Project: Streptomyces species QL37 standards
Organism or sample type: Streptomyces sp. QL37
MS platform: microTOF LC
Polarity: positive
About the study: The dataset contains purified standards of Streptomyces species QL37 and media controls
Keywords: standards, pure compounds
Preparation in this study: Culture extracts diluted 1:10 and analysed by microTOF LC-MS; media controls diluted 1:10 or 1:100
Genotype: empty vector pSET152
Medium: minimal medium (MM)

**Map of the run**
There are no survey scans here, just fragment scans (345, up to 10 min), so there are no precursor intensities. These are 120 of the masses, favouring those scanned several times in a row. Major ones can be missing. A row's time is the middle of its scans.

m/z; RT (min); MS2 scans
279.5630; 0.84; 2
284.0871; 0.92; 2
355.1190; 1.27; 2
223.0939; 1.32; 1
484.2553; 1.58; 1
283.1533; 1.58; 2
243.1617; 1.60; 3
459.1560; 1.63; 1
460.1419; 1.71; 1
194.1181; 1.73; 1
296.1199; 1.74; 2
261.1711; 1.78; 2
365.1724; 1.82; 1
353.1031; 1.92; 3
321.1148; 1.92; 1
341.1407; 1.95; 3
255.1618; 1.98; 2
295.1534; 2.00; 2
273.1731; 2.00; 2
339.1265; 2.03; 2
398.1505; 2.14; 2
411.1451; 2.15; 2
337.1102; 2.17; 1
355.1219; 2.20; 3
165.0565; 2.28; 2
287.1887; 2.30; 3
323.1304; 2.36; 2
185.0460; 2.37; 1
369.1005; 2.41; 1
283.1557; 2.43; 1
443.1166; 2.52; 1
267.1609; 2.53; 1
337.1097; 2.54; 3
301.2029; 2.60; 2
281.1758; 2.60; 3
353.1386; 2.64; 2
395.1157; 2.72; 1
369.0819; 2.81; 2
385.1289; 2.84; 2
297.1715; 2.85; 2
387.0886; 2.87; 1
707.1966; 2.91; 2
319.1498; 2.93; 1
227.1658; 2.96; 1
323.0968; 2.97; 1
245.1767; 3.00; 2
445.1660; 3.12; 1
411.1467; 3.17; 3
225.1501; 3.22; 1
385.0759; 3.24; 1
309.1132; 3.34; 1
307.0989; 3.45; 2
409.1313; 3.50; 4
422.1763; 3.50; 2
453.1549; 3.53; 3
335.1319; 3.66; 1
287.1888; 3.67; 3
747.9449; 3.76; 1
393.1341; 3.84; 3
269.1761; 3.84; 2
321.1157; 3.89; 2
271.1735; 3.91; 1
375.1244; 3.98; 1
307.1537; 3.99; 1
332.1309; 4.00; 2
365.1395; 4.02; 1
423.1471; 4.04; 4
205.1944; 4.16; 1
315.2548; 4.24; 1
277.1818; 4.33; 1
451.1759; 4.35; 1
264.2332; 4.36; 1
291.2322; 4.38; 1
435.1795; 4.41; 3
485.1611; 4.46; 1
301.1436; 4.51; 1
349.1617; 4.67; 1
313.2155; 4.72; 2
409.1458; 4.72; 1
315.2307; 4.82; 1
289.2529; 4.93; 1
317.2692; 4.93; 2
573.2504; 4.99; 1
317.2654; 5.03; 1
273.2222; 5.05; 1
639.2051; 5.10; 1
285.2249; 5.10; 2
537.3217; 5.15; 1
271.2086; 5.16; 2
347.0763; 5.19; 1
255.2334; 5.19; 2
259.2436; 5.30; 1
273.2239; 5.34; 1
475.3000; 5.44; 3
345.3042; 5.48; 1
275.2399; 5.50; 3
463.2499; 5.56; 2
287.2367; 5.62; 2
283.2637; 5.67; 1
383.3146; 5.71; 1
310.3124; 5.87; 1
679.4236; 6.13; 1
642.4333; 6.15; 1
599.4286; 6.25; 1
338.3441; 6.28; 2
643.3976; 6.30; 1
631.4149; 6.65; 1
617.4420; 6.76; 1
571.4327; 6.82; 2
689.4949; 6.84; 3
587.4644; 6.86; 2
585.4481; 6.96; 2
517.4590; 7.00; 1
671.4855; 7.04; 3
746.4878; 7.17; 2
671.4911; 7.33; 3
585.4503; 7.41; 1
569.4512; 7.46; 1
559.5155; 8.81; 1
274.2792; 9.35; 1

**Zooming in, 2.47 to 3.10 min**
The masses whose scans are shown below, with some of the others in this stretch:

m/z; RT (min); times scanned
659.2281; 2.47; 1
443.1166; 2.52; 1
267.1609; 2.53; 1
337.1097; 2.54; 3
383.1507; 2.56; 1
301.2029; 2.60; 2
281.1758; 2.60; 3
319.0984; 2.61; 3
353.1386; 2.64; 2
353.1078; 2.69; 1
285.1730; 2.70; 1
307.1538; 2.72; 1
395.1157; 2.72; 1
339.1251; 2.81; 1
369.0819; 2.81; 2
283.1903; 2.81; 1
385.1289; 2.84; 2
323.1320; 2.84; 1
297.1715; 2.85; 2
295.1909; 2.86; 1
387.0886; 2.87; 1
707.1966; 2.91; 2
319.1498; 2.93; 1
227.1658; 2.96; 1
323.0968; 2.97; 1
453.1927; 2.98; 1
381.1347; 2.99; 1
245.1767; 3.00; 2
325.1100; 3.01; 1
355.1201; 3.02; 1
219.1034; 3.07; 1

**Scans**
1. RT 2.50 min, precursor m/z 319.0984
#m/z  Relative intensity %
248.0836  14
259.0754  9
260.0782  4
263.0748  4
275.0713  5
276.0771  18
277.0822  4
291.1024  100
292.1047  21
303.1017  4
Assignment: Ion formula C20H15O4+; adduct and structure open.
Peak formulas, by exact mass:
m/z 259.0754 C18H11O2+ (C2H4O2 lost)
m/z 275.0713 C18H11O3+ (C2H4O lost)
m/z 291.1024 C19H15O3+ (CO lost)

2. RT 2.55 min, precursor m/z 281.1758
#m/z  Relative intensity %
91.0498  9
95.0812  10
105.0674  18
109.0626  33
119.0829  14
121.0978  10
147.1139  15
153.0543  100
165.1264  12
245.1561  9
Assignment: Likely formula C16H24O4 ([M+H]+, ion C16H25O4+).
Structure candidates for C16H24O4 [M+H]+, most likely first:
Myxostiolide, C=C1CC(CCCCCCC)OC2OC(=O)C(OC)=C12: 0.15
Fusarester D, CCC(CO)CC(C)C=C(C)c1cc(=O)cc(OC)o1: 0.07
not listed: 0.78
Peak formulas, by exact mass:
m/z 153.0543 C8H9O3+ (C8H16O lost)
m/z 165.1264 C11H17O+ (C5H8O3 lost)
m/z 245.1561 C16H21O2+ (2 H2O lost)

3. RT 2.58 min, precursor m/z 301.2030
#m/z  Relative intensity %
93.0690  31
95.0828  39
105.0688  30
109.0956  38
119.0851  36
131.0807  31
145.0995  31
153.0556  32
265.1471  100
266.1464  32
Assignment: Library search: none. Formula: undetermined.

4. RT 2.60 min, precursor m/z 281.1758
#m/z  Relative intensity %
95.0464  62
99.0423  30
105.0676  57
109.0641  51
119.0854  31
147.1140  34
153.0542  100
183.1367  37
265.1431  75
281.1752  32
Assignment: Likely formula C16H24O4 ([M+H]+, ion C16H25O4+).
Peak formulas, by exact mass:
m/z 99.0423 C5H7O2+ (C11H18O2 lost)
m/z 109.0641 C7H9O+ (C9H16O3 lost)
m/z 119.0854 C9H11+ (C7H14O4 lost)
m/z 153.0542 C8H9O3+ (C8H16O lost)
m/z 183.1367 C11H19O2+ (C5H6O2 lost)
m/z 265.1431 C15H21O4+ (CH4 lost)
m/z 281.1752 precursor

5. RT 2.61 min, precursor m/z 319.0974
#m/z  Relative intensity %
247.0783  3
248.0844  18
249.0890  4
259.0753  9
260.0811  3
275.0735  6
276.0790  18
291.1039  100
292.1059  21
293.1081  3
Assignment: Ion formula C20H15O4+; adduct and structure open.
Peak formulas, by exact mass:
m/z 259.0753 C18H11O2+ (C2H4O2 lost)
m/z 291.1039 C19H15O3+ (CO lost)

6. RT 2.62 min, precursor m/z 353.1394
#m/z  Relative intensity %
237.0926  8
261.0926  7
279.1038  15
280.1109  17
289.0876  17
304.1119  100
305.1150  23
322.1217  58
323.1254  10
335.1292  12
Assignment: Tentative composition C21H21O5+.
Peak formulas, by exact mass:
m/z 237.0926 C16H13O2+ (C5H8O3 lost)
m/z 261.0926 C18H13O2+ (C3H8O3 lost)
m/z 279.1038 C18H15O3+ (C3H6O2 lost)
m/z 289.0876 C19H13O3+
m/z 335.1292 C21H19O4+ (H2O lost)

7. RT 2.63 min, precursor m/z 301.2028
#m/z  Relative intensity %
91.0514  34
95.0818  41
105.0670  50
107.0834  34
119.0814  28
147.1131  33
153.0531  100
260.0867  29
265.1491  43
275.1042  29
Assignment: Tentative composition C16H29O5+. This spectrum alone may not be enough to confirm it. Much of the strong signal is not assigned to this ion.

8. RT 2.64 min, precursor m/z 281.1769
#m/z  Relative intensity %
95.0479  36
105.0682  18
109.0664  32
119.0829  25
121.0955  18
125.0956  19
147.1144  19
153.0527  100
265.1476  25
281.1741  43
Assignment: Likely formula C16H24O4 ([M+H]+, ion C16H25O4+). This scan alone may not settle the call.
Peak formulas, by exact mass:
m/z 95.0479 C6H7O+ (C10H18O3 lost)
m/z 105.0682 C8H9+ (C8H16O4 lost)
m/z 109.0664 C7H9O+ (C9H16O3 lost)
m/z 125.0956 C8H13O+ (C8H12O3 lost)
m/z 153.0527 C8H9O3+ (C8H16O lost)
m/z 281.1741 precursor

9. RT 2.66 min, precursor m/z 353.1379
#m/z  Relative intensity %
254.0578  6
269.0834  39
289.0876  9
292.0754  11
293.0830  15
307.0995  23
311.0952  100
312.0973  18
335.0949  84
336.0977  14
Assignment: Tentative composition C21H21O5+. This scan alone may not settle the call. Much of the strong signal is not assigned to this ion.

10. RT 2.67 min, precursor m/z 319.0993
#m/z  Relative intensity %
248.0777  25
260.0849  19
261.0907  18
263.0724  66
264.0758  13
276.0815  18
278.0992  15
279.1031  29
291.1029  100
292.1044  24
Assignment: Ion formula C20H15O4+; adduct and structure open.
Peak formulas, by exact mass:
m/z 261.0907 C18H13O2+ (C2H2O2 lost)
m/z 263.0724 C17H11O3+ (C3H4O lost)
m/z 291.1029 C19H15O3+ (CO lost)

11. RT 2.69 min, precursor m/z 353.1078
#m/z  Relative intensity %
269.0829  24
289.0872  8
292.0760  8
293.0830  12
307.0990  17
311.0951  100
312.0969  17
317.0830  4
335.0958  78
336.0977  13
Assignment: Ion formula C20H17O6+; adduct and structure open.

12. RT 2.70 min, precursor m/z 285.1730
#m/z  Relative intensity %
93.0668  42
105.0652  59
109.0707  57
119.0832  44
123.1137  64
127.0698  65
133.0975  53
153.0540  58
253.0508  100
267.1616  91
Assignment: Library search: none. Formula: undetermined. Neutral losses: H2O to 267.1616.

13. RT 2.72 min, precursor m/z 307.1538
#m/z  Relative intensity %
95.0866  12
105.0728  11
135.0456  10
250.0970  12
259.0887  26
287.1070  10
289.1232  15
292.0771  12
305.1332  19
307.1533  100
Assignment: Tentative composition C12H23N2O7+. This spectrum alone may not be enough to confirm it.

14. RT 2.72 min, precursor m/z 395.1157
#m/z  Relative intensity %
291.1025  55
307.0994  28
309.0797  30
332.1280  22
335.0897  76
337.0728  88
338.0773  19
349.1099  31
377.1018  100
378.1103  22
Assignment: Likely formula C22H18O7 ([M+H]+, ion C22H19O7+).
Structure candidates for C22H18O7 [M+H]+, most likely first:
COc1cccc2c1C(=O)c1c(cc3c(c1O)C(=O)CC(O)(CC(C)=O)C3)C2=O (in silico): 0.12
not listed: 0.88
Peak formulas, by exact mass:
m/z 291.1025 C19H15O3+ (C3H4O4 lost)
m/z 307.0994 C19H15O4+ (C3H4O3 lost)
m/z 335.0897 C20H15O5+ (C2H4O2 lost)
m/z 337.0728 C19H13O6+ (C3H6O lost)
m/z 349.1099 C21H17O5+ (CH2O2 lost)
m/z 377.1018 C22H17O6+ (H2O lost)

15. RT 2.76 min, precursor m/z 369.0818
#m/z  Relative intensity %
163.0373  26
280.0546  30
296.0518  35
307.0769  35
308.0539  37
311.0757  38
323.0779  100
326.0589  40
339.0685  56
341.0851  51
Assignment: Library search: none. Formula: undetermined. Neutral losses: CO to 341.0851, CH2O to 339.0685.

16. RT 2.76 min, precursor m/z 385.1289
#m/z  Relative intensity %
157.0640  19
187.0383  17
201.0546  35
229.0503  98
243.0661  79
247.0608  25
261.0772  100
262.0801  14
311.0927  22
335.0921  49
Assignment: Likely formula C21H20O7 ([M+H]+, ion C21H21O7+).
Peak formulas, by exact mass:
m/z 157.0640 C11H9O+
m/z 187.0383 C11H7O3+ (C10H14O4 lost)
m/z 201.0546 C12H9O3+ (C9H12O4 lost)
m/z 229.0503 C13H9O4+ (C8H12O3 lost)
m/z 243.0661 C14H11O4+ (C7H10O3 lost)
m/z 247.0608 C13H11O5+ (C8H10O2 lost)
m/z 261.0772 C14H13O5+ (C7H8O2 lost)
m/z 311.0927 C18H15O5+ (C3H6O2 lost)
m/z 335.0921 C20H15O5+

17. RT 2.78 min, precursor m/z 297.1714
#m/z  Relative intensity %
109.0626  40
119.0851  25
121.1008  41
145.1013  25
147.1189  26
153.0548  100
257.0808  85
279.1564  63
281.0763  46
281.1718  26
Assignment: Tentative composition C16H25O5+. Much of the strong signal is not assigned to this ion.

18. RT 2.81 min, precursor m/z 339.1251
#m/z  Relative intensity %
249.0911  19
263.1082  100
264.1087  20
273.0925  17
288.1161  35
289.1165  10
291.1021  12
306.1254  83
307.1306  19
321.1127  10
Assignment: Likely formula C20H18O5 ([M+H]+, ion C20H19O5+).

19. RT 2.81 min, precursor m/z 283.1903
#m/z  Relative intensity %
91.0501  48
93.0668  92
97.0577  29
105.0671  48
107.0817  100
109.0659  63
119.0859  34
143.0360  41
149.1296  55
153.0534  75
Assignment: Likely formula C16H26O4 ([M+H]+, ion C16H27O4+). Much of the strong signal is not assigned to this ion.

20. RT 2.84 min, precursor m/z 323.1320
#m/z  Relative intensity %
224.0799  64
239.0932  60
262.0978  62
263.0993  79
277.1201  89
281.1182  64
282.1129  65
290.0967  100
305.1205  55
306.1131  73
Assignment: Tentative composition C20H19O4+. This scan alone may not settle the call. Much of the strong signal is not assigned to this ion.

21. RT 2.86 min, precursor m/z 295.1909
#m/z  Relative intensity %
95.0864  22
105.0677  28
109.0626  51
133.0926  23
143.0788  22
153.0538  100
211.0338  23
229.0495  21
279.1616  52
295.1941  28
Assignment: Tentative composition C17H27O4+.

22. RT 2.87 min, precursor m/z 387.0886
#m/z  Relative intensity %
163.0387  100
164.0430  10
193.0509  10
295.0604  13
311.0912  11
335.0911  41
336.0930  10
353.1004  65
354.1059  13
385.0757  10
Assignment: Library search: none. Formula candidates: C18H20NaO6S+, score 0.22; C15H19N2O8S+, score 0.16. Neutral losses: H2S to 353.1004.

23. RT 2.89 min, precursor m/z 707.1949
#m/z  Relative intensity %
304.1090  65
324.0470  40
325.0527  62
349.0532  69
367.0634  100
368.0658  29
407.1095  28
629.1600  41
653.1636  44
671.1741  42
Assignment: [M+H]+ of C40H34O10S; best candidate, uncertain: Thioangucycline C, COc1cccc2c1C(=O)c1c(Sc3cc4c(c5c3C(O)c3c(OC)cccc3C5O)C(=O)CC(C)(O)C4)cc3c(c1C2=O)C(=O)CC(C)(O)C3.
Structure candidates for C40H34O10S [M+H]+, most likely first:
Thioangucycline C, COc1cccc2c1C(=O)c1c(Sc3cc4c(c5c3C(O)c3c(OC)cccc3C5O)C(=O)CC(C)(O)C4)cc3c(c1C2=O)C(=O)CC(C)(O)C3: 0.57
not listed: 0.43
Peak formulas, by exact mass:
m/z 629.1600 C38H29O7S+ (C2H6O3 lost)
m/z 653.1636 C40H29O7S+ (3 H2O lost)
m/z 671.1741 C40H31O8S+ (2 H2O lost)

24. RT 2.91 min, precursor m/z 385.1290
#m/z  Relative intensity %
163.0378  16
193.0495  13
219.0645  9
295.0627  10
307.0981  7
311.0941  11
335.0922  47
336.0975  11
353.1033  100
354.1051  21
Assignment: Likely formula C21H20O7 ([M+H]+, ion C21H21O7+).
Peak formulas, by exact mass:
m/z 163.0378 C9H7O3+
m/z 193.0495 C10H9O4+ (C11H12O3 lost)
m/z 219.0645 C12H11O4+ (C9H10O3 lost)
m/z 295.0627 C17H11O5+ (C4H10O2 lost)
m/z 307.0981 C19H15O4+ (C2H6O3 lost)
m/z 311.0941 C18H15O5+ (C3H6O2 lost)
m/z 335.0922 C20H15O5+
m/z 353.1033 C20H17O6+ (CH4O lost)

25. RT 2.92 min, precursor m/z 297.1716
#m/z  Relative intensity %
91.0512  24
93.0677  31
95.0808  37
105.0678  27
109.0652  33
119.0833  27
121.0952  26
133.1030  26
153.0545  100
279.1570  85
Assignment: Likely formula C16H24O5 ([M+H]+, ion C16H25O5+).
Structure candidates for C16H24O5 [M+H]+, most likely first:
CCC1C(=O)OC2OC3(C)CCC4C(C)CCC1C24OO3: 0.31
CC1CCC2C(C)(C)C(=O)OC3OC4(C)CCC1C32OO4: 0.07
CCCC12CCC3C(C)CCC4CC(=O)OC(O1)C43OO2: 0.06
not listed: 0.56
Peak formulas, by exact mass:
m/z 109.0652 C7H9O+ (C9H16O4 lost)
m/z 133.1030 C10H13+ (C6H12O5 lost)
m/z 153.0545 C8H9O3+ (C8H16O2 lost)
m/z 279.1570 C16H23O4+ (H2O lost)

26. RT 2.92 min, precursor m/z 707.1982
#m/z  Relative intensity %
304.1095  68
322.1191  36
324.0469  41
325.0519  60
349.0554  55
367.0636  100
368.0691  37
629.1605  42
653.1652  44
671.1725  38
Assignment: [M+H]+ of C40H34O10S; best candidate, uncertain: Thioangucycline C, COc1cccc2c1C(=O)c1c(Sc3cc4c(c5c3C(O)c3c(OC)cccc3C5O)C(=O)CC(C)(O)C4)cc3c(c1C2=O)C(=O)CC(C)(O)C3.
Structure candidates for C40H34O10S [M+H]+, most likely first:
Thioangucycline C, COc1cccc2c1C(=O)c1c(Sc3cc4c(c5c3C(O)c3c(OC)cccc3C5O)C(=O)CC(C)(O)C4)cc3c(c1C2=O)C(=O)CC(C)(O)C3: 0.57
not listed: 0.43
Peak formulas, by exact mass:
m/z 629.1605 C38H29O7S+ (C2H6O3 lost)
m/z 653.1652 C40H29O7S+ (3 H2O lost)
m/z 671.1725 C40H31O8S+ (2 H2O lost)

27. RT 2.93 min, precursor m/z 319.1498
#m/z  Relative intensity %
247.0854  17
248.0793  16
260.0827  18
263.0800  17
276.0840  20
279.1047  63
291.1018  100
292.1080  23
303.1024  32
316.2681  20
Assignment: Tentative composition C16H24NaO5+. Another ion of the same compound would help confirm this. Much of the strong signal is not assigned to this ion.

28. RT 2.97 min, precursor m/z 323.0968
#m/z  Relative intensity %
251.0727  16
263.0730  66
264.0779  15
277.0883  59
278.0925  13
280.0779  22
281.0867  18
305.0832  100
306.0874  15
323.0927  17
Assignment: Tentative composition C19H15O5+.
Peak formulas, by exact mass:
m/z 251.0727 C16H11O3+ (C3H4O2 lost)
m/z 263.0730 C17H11O3+ (C2H4O2 lost)
m/z 277.0883 C18H13O3+ (CH2O2 lost)
m/z 305.0832 C19H13O4+ (H2O lost)
m/z 323.0927 precursor

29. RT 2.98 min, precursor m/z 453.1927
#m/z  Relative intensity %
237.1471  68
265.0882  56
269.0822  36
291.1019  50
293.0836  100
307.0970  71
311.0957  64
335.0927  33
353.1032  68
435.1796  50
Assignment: Tentative composition C26H29O7+.
Structure candidates for C26H28O7 [M+H]+, most likely first:
Pierreione B, COc1cc(-c2coc3cc4c(cc3c2=O)C=CC(C)(C)O4)ccc1OCC(O)C(C)(C)O: 0.20
14-methoxytajixanthone, C=C(C)C1COc2c(C)cc3oc4c(C(OC)C5OC5(C)C)ccc(O)c4c(=O)c3c2C1O: 0.08
Aspergixanthone K, C=C(C)C(O)C(OC)c1ccc(O)c2c(=O)c3c4c(c(C)cc3oc12)OCC(C(=C)C)C4O: 0.05
not listed: 0.67
Peak formulas, by exact mass:
m/z 237.1471 C14H21O3+
m/z 265.0882 C17H13O3+ (C9H16O4 lost)
m/z 269.0822 C16H13O4+ (C10H16O3 lost)
m/z 291.1019 C19H15O3+ (C7H14O4 lost)
m/z 293.0836 C18H13O4+ (C8H16O3 lost)
m/z 307.0970 C19H15O4+ (C7H14O3 lost)
m/z 335.0927 C20H15O5+ (C6H14O2 lost)
m/z 353.1032 C20H17O6+ (C6H12O lost)
m/z 435.1796 C26H27O6+ (H2O lost)

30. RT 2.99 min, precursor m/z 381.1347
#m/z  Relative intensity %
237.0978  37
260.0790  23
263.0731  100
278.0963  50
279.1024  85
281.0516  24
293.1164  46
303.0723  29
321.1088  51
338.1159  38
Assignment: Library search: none. Formula: undetermined. Neutral losses: C2H4O2 to 321.1088.

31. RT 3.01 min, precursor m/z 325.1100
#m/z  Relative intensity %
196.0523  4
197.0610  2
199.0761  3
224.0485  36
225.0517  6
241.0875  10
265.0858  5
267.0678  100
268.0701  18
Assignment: Likely formula C19H16O5 ([M+H]+, ion C19H17O5+).
Structure candidates for C19H16O5 [M+H]+, most likely first:
CC(=O)CC1=Cc2cccc3c4c(cc(c23)O1)OC(C)(O)CC4=O: 0.10
not listed: 0.90
Peak formulas, by exact mass:
m/z 241.0875 C15H13O3+ (C4H4O2 lost)
m/z 265.0858 C17H13O3+ (C2H4O2 lost)
m/z 267.0678 C16H11O4+ (C3H6O lost)

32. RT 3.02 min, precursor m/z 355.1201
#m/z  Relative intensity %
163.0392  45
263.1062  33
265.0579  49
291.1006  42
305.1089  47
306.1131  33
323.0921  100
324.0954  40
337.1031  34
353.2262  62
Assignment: Tentative composition C20H19O6+.
Structure candidates for C20H18O6 [M+H]+, most likely first:
3-Hydroxyterphenyllin, COc1cc(-c2ccc(O)cc2)c(OC)c(O)c1-c1ccc(O)c(O)c1: 0.09
COc1cccc2c1C(O)C13C=CC4=C(C(=O)CC(C)(O)C4)C1(O3)C2=O: 0.03
not listed: 0.88
Peak formulas, by exact mass:
m/z 163.0392 C9H7O3+ (C11H12O3 lost)
m/z 263.1062 C18H15O2+ (C2H4O4 lost)
m/z 291.1006 C19H15O3+ (CH2O2 + H2O lost)
m/z 323.0921 C19H15O5+ (CH4O lost)
m/z 337.1031 C20H17O5+ (H2O lost)

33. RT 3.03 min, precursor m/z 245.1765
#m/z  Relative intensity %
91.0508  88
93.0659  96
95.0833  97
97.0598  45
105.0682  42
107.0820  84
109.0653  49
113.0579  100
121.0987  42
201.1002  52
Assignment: Ion formula C13H25O4+; adduct and structure open. Another ion of the same compound would help confirm this. Much of the strong signal is not assigned to this ion.

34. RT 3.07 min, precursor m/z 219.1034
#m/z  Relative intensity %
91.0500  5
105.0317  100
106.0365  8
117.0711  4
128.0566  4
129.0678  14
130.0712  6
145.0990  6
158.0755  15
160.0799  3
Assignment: Likely formula C13H14O3 ([M+H]+, ion C13H15O3+).
Peak formulas, by exact mass:
m/z 105.0317 C7H5O+ (C6H10O2 lost)
m/z 117.0711 C9H9+ (C4H6O3 lost)

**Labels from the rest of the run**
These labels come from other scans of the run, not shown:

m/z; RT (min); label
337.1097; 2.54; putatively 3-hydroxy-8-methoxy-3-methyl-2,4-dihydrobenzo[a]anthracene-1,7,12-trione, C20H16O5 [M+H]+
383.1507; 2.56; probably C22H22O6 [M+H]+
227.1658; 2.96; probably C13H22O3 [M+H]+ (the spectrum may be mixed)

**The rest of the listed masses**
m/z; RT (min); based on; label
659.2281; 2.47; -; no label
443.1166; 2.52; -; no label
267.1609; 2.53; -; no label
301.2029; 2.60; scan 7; tentatively C16H29O5+ (the spectrum may be mixed)
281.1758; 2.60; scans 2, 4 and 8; probably C16H24O4 [M+H]+
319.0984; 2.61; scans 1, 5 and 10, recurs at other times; C20H15O4+ (perhaps background, or a peak's tail)
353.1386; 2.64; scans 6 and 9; tentatively C21H21O5+
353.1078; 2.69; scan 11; probably C20H17O6+
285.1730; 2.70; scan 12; no label
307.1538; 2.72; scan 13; tentatively C12H23N2O7+
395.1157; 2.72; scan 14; probably C22H18O7 [M+H]+
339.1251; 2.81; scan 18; probably C20H18O5 [M+H]+
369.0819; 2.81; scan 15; no label
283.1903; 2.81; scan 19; probably C16H26O4 [M+H]+ (the spectrum may be mixed)
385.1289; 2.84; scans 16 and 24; probably C21H20O7 [M+H]+
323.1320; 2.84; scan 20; tentatively C20H19O4+ (the spectrum may be mixed)
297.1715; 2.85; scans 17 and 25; probably C16H24O5 [M+H]+
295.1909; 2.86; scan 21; tentatively C17H27O4+
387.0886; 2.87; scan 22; no label
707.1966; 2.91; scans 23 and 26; tentatively Thioangucycline C, C40H34O10S [M+H]+
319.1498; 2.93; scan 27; tentatively C16H24NaO5+ (the spectrum may be mixed)
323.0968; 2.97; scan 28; tentatively C19H15O5+
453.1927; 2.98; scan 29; tentatively C26H29O7+
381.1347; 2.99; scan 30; no label
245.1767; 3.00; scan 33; probably C13H25O4+ (the spectrum may be mixed)
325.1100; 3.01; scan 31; probably C19H16O5 [M+H]+
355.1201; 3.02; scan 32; tentatively C20H19O6+
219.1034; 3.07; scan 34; probably C13H14O3 [M+H]+